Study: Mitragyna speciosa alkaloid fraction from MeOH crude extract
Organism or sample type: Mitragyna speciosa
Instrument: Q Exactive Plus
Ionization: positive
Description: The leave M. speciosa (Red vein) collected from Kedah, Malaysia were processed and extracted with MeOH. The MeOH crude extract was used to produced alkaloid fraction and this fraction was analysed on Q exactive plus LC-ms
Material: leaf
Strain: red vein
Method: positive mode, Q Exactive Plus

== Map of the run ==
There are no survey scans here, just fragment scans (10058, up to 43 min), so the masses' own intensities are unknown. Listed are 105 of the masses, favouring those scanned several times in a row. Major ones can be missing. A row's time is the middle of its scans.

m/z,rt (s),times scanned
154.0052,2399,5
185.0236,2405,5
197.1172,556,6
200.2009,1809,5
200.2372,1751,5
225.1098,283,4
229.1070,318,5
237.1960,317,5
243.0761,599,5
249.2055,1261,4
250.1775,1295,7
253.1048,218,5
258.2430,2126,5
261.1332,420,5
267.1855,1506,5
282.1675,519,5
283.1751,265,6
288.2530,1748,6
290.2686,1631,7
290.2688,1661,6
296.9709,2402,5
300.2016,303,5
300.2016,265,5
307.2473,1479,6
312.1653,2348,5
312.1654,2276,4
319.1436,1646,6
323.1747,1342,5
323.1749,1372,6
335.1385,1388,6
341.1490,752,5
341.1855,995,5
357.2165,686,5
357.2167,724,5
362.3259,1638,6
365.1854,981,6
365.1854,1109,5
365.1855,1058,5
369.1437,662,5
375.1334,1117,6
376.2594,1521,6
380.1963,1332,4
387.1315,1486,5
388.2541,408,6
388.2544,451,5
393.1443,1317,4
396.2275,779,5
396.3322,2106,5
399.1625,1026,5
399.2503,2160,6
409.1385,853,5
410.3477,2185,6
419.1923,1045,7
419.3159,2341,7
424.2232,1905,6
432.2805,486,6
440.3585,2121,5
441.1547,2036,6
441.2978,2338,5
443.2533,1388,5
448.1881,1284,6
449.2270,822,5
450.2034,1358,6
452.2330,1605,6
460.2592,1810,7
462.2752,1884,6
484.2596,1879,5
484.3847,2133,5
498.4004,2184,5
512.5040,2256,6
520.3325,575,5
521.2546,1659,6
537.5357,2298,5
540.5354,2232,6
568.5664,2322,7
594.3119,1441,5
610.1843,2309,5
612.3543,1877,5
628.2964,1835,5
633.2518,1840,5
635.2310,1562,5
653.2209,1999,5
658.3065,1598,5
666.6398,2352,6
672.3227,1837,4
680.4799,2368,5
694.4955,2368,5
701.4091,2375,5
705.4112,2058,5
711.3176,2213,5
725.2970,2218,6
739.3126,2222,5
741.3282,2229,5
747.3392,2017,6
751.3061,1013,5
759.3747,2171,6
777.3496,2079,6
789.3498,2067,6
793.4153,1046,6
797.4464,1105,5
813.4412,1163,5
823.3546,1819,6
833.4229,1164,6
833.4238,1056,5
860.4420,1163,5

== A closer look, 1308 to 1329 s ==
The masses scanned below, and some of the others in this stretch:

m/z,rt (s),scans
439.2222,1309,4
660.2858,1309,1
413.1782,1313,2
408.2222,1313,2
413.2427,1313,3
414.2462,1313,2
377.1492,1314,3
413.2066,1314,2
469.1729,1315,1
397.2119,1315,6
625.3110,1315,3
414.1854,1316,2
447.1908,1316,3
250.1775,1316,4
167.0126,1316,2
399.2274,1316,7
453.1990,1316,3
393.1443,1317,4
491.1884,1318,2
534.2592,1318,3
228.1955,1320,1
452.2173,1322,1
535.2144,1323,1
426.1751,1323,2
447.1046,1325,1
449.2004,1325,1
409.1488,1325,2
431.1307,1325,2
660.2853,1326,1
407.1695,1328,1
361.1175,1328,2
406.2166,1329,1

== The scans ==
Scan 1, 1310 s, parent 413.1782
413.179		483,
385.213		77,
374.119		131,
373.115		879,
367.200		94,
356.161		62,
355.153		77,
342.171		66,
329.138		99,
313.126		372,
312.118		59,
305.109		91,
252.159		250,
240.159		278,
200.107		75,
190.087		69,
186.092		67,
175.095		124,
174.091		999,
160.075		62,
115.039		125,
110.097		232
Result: Ion formula C18H30NaO9+; adduct and structure open. This ion alone may not settle the call.

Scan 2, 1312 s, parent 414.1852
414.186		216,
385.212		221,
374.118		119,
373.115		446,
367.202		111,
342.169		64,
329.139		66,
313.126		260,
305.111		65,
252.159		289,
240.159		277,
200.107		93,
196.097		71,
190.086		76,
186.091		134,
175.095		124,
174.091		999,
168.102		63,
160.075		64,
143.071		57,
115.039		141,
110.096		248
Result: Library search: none. No formula scored well. Fragments with one fitting formula: 143.071 C7H11O3+, 115.039 C5H7O3+, 110.096 C7H12N+.

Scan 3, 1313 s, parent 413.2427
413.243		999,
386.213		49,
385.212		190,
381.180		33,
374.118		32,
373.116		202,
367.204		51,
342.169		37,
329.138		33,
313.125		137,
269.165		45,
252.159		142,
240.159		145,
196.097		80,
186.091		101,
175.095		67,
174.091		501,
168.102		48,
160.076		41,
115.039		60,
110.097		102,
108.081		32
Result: Likely formula C24H32N2O4 ([M+H]+, ion C24H33N2O4+).
Peak formulas, by exact mass: 108.081 C7H10N+; 110.097 C7H12N+; 115.039 C5H7O3+; 160.076 C10H10NO+; 168.102 C9H14NO2+; 174.091 C11H12NO+; 186.091 C12H12NO+; 196.097 C10H14NO3+; 240.159 C13H22NO3+; 252.159 C14H22NO3+; 269.165 C17H21N2O+; 342.169 C20H24NO4+ (loss of C4H9N); 367.204 C22H27N2O3+ (loss of C2H6O); 385.212 C22H29N2O4+ (loss of C2H4); 413.243 C24H33N2O4+ precursor

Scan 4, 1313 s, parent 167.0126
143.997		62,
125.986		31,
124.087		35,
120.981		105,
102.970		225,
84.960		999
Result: Reads as inorganic or metal-containing ion.

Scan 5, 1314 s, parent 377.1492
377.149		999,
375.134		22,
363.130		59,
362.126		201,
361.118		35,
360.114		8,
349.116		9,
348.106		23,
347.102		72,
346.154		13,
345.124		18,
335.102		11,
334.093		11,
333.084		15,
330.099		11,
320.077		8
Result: Ion formula C22H21N2O4+; adduct and structure open. Possibly formed in the source.
Peak formulas, by exact mass: 335.102 C19H15N2O4+ (loss of C3H6); 345.124 C21H17N2O3+ (loss of CH4O); 347.102 C20H15N2O4+ (loss of C2H6); 361.118 C21H17N2O4+ (loss of CH4); 362.126 C21H18N2O4+•; 377.149 C22H21N2O4+ precursor

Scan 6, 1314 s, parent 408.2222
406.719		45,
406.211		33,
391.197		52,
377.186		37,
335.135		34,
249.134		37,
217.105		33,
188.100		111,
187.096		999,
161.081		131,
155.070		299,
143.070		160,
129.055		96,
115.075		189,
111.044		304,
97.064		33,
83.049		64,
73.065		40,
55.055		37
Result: Likely formula C18H30O9 ([M+NH4]+, ion C18H34NO9+). Class: Carboxylic acids and derivatives.
Peak formulas, by exact mass: 73.065 C4H9O+; 83.049 C5H7O+; 111.044 C6H7O2+; 115.075 C6H11O2+; 129.055 C6H9O3+; 143.070 C7H11O3+; 155.070 C8H11O3+; 161.081 C7H13O4+; 187.096 C9H15O4+; 391.197 C18H31O9+ (loss of NH3)
Chance of each structure for C18H30O9 [M+NH4]+: COC(=O)CCCCC(=O)OCCOCCOC(=O)CCCCC(=O)OC (in silico), p=0.16; CCCC(C(=O)OC)C(=O)OCCOCCOC(=O)C(CCC)C(=O)OC, p=0.05; COC(=O)C(C(=O)OCCOCCOC(=O)C(C(=O)OC)C(C)C)C(C)C, p=0.05; not listed, p=0.74

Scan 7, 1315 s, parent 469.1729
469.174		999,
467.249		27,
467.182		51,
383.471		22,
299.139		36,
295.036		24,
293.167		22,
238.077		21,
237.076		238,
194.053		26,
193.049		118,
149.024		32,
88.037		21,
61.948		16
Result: Likely formula C23H30N2O6 ([M+K]+, ion C23H30KN2O6+). This ion alone may not settle the call.
Peak formulas, by exact mass: 149.024 C8H5O3+; 193.049 C10H9O4+; 237.076 C12H13O5+; 293.167 C19H26K+; 295.036 C15H12KO4+; 469.174 C23H30KN2O6+ precursor

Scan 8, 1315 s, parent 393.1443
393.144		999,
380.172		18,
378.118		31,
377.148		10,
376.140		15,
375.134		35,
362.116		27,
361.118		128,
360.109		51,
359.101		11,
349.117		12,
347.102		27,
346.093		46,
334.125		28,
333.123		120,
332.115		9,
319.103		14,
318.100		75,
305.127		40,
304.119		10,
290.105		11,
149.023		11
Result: Ion formula C22H21N2O5+; adduct and structure open.
Peak formulas, by exact mass: 149.023 C8H5O3+; 304.119 C16H18NO5+ (loss of C6H3N); 305.127 C19H17N2O2+ (loss of C3H4O3); 318.100 C19H14N2O3+•; 333.123 C20H17N2O3+ (loss of C2H4O2); 346.093 C20H14N2O4+•; 347.102 C20H15N2O4+ (loss of C2H6O); 349.117 C20H17N2O4+ (loss of C2H4O); 359.101 C21H15N2O4+; 360.109 C21H16N2O4+•; 361.118 C21H17N2O4+ (loss of CH4O); 375.134 C22H19N2O4+ (loss of H2O); 393.144 C22H21N2O5+ precursor

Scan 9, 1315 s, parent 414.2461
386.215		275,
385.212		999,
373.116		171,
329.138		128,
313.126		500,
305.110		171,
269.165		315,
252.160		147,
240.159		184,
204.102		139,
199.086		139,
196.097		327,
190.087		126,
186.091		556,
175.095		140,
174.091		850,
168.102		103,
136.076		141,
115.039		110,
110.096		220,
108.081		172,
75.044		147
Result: Likely formula C24H32N2O4 ([M+H]+, ion C24H33N2O4+). The selected precursor is its M+1 isotope peak.

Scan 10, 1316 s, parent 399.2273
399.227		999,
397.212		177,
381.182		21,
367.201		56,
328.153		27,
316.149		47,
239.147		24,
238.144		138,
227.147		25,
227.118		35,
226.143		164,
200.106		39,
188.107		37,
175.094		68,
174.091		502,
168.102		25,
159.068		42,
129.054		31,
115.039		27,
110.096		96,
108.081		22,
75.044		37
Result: [M+H]+ of C23H30N2O4. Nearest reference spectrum Mitragynine, CCC1CN2CCc3c([nH]c4cccc(OC)c34)C2CC1C(=COC)C(=O)OC; the fit is partial, so an isomer is as likely. Class: Alkaloids and derivatives / Corynanthean-type alkaloids.
Peak formulas, by exact mass: 110.096 C7H12N+; 129.054 C6H9O3+; 168.102 C9H14NO2+; 174.091 C11H12NO+; 200.106 C13H14NO+; 226.143 C12H20NO3+; 238.144 C13H20NO3+; 328.153 C19H22NO4+ (loss of C4H9N); 367.201 C22H27N2O3+ (loss of CH4O); 399.227 C23H31N2O4+ precursor

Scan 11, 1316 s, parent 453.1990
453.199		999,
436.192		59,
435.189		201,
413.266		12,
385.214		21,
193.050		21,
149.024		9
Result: Likely formula C23H30N2O6 ([M+Na]+, ion C23H30N2NaO6+). This ion alone may not settle the call.
Peak formulas, by exact mass: 149.024 C8H5O3+; 193.050 C10H9O4+; 385.214 C22H29N2O4+ (loss of CHNaO2); 435.189 C23H28N2NaO5+ (loss of H2O); 453.199 C23H30N2NaO6+ precursor

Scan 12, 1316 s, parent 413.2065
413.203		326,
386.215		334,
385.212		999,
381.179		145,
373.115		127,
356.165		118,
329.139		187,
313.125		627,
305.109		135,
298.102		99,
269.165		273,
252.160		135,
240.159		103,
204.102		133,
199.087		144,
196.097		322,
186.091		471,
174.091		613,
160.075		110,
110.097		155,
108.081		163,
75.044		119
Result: Likely formula C23H28N2O5 ([M+H]+, ion C23H29N2O5+).
Peak formulas, by exact mass: 75.044 C3H7O2+; 108.081 C7H10N+; 110.097 C7H12N+; 160.075 C10H10NO+; 174.091 C11H12NO+; 186.091 C12H12NO+; 196.097 C10H14NO3+; 199.087 C12H11N2O+; 204.102 C12H14NO2+; 240.159 C13H22NO3+; 252.160 C14H22NO3+; 269.165 C17H21N2O+; 329.139 C19H21O5+ (loss of C4H8N2); 381.179 C22H25N2O4+ (loss of CH4O); 385.212 C22H29N2O4+ (loss of CO); 413.203 C23H29N2O5+ precursor

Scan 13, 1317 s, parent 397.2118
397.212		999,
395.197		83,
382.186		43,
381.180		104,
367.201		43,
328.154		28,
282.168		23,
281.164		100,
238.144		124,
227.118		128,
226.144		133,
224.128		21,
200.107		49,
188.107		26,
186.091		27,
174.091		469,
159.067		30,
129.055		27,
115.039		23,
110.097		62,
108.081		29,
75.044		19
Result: Likely formula C23H28N2O4 ([M+H]+, ion C23H29N2O4+).
Peak formulas, by exact mass: 75.044 C3H7O2+; 108.081 C7H10N+; 110.097 C7H12N+; 115.039 C5H7O3+; 129.055 C6H9O3+; 174.091 C11H12NO+; 186.091 C12H12NO+; 188.107 C12H14NO+; 200.107 C13H14NO+; 224.128 C12H18NO3+; 226.144 C12H20NO3+; 227.118 C14H15N2O+; 238.144 C13H20NO3+; 281.164 C18H21N2O+; 328.154 C19H22NO4+ (loss of C4H7N); 367.201 C22H27N2O3+ (loss of CH2O); 381.180 C22H25N2O4+ (loss of CH4); 397.212 C23H29N2O4+ precursor
Chance of each structure for C23H28N2O4 [M+H]+: Paynantheine, C=CC1CN2CCc3c([nH]c4cccc(OC)c34)C2CC1C(=COC)C(=O)OC, p=0.46; not listed, p=0.54

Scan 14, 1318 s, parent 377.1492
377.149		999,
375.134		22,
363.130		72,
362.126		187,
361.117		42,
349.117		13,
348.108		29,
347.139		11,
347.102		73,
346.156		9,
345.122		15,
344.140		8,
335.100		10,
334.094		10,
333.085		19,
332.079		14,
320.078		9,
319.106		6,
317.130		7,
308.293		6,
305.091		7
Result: Ion formula C22H21N2O4+; adduct and structure open. Possibly formed in the source.
Peak formulas, by exact mass: 333.085 C19H13N2O4+ (loss of C3H8); 345.122 C21H17N2O3+ (loss of CH4O); 347.102 C20H15N2O4+ (loss of C2H6); 347.139 C21H19N2O3+ (loss of CH2O); 349.117 C20H17N2O4+ (loss of C2H4); 361.117 C21H17N2O4+ (loss of CH4); 362.126 C21H18N2O4+•; 377.149 C22H21N2O4+ precursor

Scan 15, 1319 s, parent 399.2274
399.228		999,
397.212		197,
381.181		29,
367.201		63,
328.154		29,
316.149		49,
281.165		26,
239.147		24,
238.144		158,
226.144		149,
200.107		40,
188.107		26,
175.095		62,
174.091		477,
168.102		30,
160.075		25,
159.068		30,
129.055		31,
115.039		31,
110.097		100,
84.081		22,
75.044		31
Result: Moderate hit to Mitragynine, O(C)C(=O)C(=COC)C1CC2c3[nH]c4cccc(OC)c4c3CCN2CC1CC; C23H30N2O4 as [M+H]+. The formula is firmer than the structure. Compound class: Alkaloids and derivatives > Corynanthean-type alkaloids.
Peak formulas, by exact mass: 84.081 C5H10N+; 110.097 C7H12N+; 129.055 C6H9O3+; 160.075 C10H10NO+; 168.102 C9H14NO2+; 174.091 C11H12NO+; 188.107 C12H14NO+; 200.107 C13H14NO+; 226.144 C12H20NO3+; 238.144 C13H20NO3+; 328.154 C19H22NO4+ (loss of C4H9N); 367.201 C22H27N2O3+ (loss of CH4O); 399.228 C23H31N2O4+ precursor

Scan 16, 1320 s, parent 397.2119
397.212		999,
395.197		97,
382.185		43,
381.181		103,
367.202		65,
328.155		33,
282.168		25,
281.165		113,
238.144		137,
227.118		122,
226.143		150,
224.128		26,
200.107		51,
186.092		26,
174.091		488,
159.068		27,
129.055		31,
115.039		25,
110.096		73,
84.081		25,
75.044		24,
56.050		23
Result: Likely formula C23H28N2O4 ([M+H]+, ion C23H29N2O4+).
Peak formulas, by exact mass: 56.050 C3H6N+; 75.044 C3H7O2+; 84.081 C5H10N+; 110.096 C7H12N+; 115.039 C5H7O3+; 129.055 C6H9O3+; 174.091 C11H12NO+; 186.092 C12H12NO+; 200.107 C13H14NO+; 224.128 C12H18NO3+; 226.143 C12H20NO3+; 227.118 C14H15N2O+; 238.144 C13H20NO3+; 281.165 C18H21N2O+; 328.155 C19H22NO4+ (loss of C4H7N); 367.202 C22H27N2O3+ (loss of CH2O); 381.181 C22H25N2O4+ (loss of CH4); 397.212 C23H29N2O4+ precursor
Chance of each structure for C23H28N2O4 [M+H]+: Paynantheine, C=CC1CN2CCc3c([nH]c4cccc(OC)c34)C2CC1C(=COC)C(=O)OC, p=0.46; not listed, p=0.54

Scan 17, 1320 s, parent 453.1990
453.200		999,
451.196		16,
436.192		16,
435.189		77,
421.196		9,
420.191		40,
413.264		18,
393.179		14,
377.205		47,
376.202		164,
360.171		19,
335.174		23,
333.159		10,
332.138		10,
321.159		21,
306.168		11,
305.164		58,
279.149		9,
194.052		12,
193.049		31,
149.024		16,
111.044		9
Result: Ion formula C23H30N2NaO6+; adduct and structure open. This ion alone may not settle the call.

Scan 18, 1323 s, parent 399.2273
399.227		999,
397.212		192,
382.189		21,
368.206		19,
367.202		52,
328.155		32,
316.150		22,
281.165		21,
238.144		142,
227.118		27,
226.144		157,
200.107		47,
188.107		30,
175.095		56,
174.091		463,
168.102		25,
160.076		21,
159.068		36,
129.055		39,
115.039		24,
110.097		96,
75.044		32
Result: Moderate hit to Mitragynine, CCC1CN2CCc3c([nH]c4cccc(OC)c34)C2CC1C(=COC)C(=O)OC; C23H30N2O4 as [M+H]+. The formula is firmer than the structure. Belongs to Alkaloids and derivatives > Corynanthean-type alkaloids.
Peak formulas, by exact mass: 110.097 C7H12N+; 129.055 C6H9O3+; 160.076 C10H10NO+; 168.102 C9H14NO2+; 174.091 C11H12NO+; 188.107 C12H14NO+; 200.107 C13H14NO+; 226.144 C12H20NO3+; 238.144 C13H20NO3+; 328.155 C19H22NO4+ (loss of C4H9N); 367.202 C22H27N2O3+ (loss of CH4O); 399.227 C23H31N2O4+ precursor

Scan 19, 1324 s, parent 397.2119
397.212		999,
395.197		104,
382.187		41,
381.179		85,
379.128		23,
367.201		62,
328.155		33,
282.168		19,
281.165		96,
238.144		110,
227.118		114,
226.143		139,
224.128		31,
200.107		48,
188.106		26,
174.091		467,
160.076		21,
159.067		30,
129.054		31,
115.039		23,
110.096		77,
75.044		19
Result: Likely formula C23H28N2O4 ([M+H]+, ion C23H29N2O4+).
Peak formulas, by exact mass: 75.044 C3H7O2+; 110.096 C7H12N+; 115.039 C5H7O3+; 129.054 C6H9O3+; 160.076 C10H10NO+; 174.091 C11H12NO+; 188.106 C12H14NO+; 200.107 C13H14NO+; 224.128 C12H18NO3+; 226.143 C12H20NO3+; 227.118 C14H15N2O+; 238.144 C13H20NO3+; 281.165 C18H21N2O+; 328.155 C19H22NO4+ (loss of C4H7N); 367.201 C22H27N2O3+ (loss of CH2O); 381.179 C22H25N2O4+ (loss of CH4); 397.212 C23H29N2O4+ precursor
Chance of each structure for C23H28N2O4 [M+H]+: Paynantheine, C=CC1CN2CCc3c([nH]c4cccc(OC)c34)C2CC1C(=COC)C(=O)OC, p=0.46; not listed, p=0.54

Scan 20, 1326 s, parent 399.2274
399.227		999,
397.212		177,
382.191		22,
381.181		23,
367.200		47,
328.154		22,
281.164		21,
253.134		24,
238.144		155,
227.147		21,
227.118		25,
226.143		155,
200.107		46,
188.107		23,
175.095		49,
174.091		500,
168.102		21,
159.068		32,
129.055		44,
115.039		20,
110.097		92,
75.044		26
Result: Tentative: Mitragynine (C23H30N2O4, [M+H]+), CCC1CN2CCc3c([nH]c4cccc(OC)c34)C2CC1C(=COC)C(=O)OC, or a close isomer. Compound class: Alkaloids and derivatives > Corynanthean-type alkaloids.
Peak formulas, by exact mass: 110.097 C7H12N+; 129.055 C6H9O3+; 168.102 C9H14NO2+; 174.091 C11H12NO+; 188.107 C12H14NO+; 200.107 C13H14NO+; 226.143 C12H20NO3+; 238.144 C13H20NO3+; 328.154 C19H22NO4+ (loss of C4H9N); 367.200 C22H27N2O3+ (loss of CH4O); 399.227 C23H31N2O4+ precursor

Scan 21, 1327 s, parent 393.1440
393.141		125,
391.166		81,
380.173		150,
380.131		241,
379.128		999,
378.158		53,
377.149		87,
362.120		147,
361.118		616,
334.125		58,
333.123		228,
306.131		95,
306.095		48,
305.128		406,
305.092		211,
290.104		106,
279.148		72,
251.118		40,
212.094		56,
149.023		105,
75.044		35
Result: Ion formula probably C22H21N2O5+.
Peak formulas, by exact mass: 149.023 C8H5O3+; 251.118 C16H15N2O+; 279.148 C18H19N2O+; 290.104 C15H16NO5+; 305.092 C18H13N2O3+ (loss of C4H8O2); 305.128 C19H17N2O2+ (loss of C3H4O3); 333.123 C20H17N2O3+ (loss of C2H4O2); 361.118 C21H17N2O4+ (loss of CH4O); 379.128 C21H19N2O5+ (loss of CH2); 393.141 C22H21N2O5+ precursor
Chance of each structure for C22H20N2O5 [M+H]+: COC(=O)c1cc2c([nH]c3ccccc32)c(-c2ccc(OC)c(OC)c2OC)n1, p=0.16; not listed, p=0.84

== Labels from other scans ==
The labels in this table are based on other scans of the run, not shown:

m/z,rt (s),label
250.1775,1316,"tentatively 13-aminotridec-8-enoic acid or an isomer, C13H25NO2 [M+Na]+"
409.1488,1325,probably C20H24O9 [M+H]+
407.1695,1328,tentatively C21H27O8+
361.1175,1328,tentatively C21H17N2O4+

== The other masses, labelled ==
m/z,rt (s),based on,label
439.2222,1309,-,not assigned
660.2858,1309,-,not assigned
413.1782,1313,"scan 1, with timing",probably [M+Na]+ of the molecule that gives 408.2222 (C18H30O9)
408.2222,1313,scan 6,probably C18H30O9 [M+NH4]+
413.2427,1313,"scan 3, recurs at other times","probably C24H32N2O4 [M+H]+ (perhaps background, or a peak's tail)"
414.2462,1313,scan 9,perhaps an isotope peak of C24H33N2O4+
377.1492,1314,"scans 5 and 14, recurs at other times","probably C22H21N2O4+ (perhaps background, or a peak's tail)"
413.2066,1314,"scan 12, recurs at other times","probably C23H28N2O5 [M+H]+ (perhaps background, or a peak's tail)"
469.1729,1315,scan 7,probably C23H30N2O6 [M+K]+
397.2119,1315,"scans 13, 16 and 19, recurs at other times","probably C23H28N2O4 [M+H]+ (perhaps background, or a peak's tail)"
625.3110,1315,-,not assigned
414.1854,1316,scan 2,not assigned
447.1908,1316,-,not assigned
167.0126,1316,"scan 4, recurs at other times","probably an inorganic or metal-containing ion (perhaps background, or a peak's tail)"
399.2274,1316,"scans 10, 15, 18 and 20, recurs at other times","tentatively Mitragynine or an isomer, C23H30N2O4 [M+H]+ (perhaps background, or a peak's tail)"
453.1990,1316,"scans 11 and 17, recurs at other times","probably C23H30N2O6 [M+Na]+ (perhaps background, or a peak's tail)"
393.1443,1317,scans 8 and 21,C22H21N2O5+
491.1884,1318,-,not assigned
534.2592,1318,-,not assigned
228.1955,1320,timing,probably [M+H]+ of the molecule that gives 250.1775 (tentatively 13-aminotridec-8-enoic acid or an isomer)
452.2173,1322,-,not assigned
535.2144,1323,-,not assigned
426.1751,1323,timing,probably [M+NH4]+ of the molecule that gives 409.1488 (C20H24O9)
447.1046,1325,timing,probably [M+K]+ of the molecule that gives 409.1488 (C20H24O9)
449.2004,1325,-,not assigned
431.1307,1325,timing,probably [M+Na]+ of the molecule that gives 409.1488 (C20H24O9)
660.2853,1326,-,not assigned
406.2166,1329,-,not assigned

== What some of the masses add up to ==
- At 1313 s, 2 masses probably come from one molecule, C18H30O9: 408.2222 [M+NH4]+ and 413.1782 [M+Na]+.
- At 1316 s, 2 masses probably come from one molecule, tentatively 13-aminotridec-8-enoic acid or an isomer (C13H25NO2): 250.1775 [M+Na]+ and 228.1955 [M+H]+.
- At 1325 s, 4 masses probably come from one molecule, C20H24O9: 409.1488 [M+H]+, 431.1307 [M+Na]+, 426.1751 [M+NH4]+ and 447.1046 [M+K]+.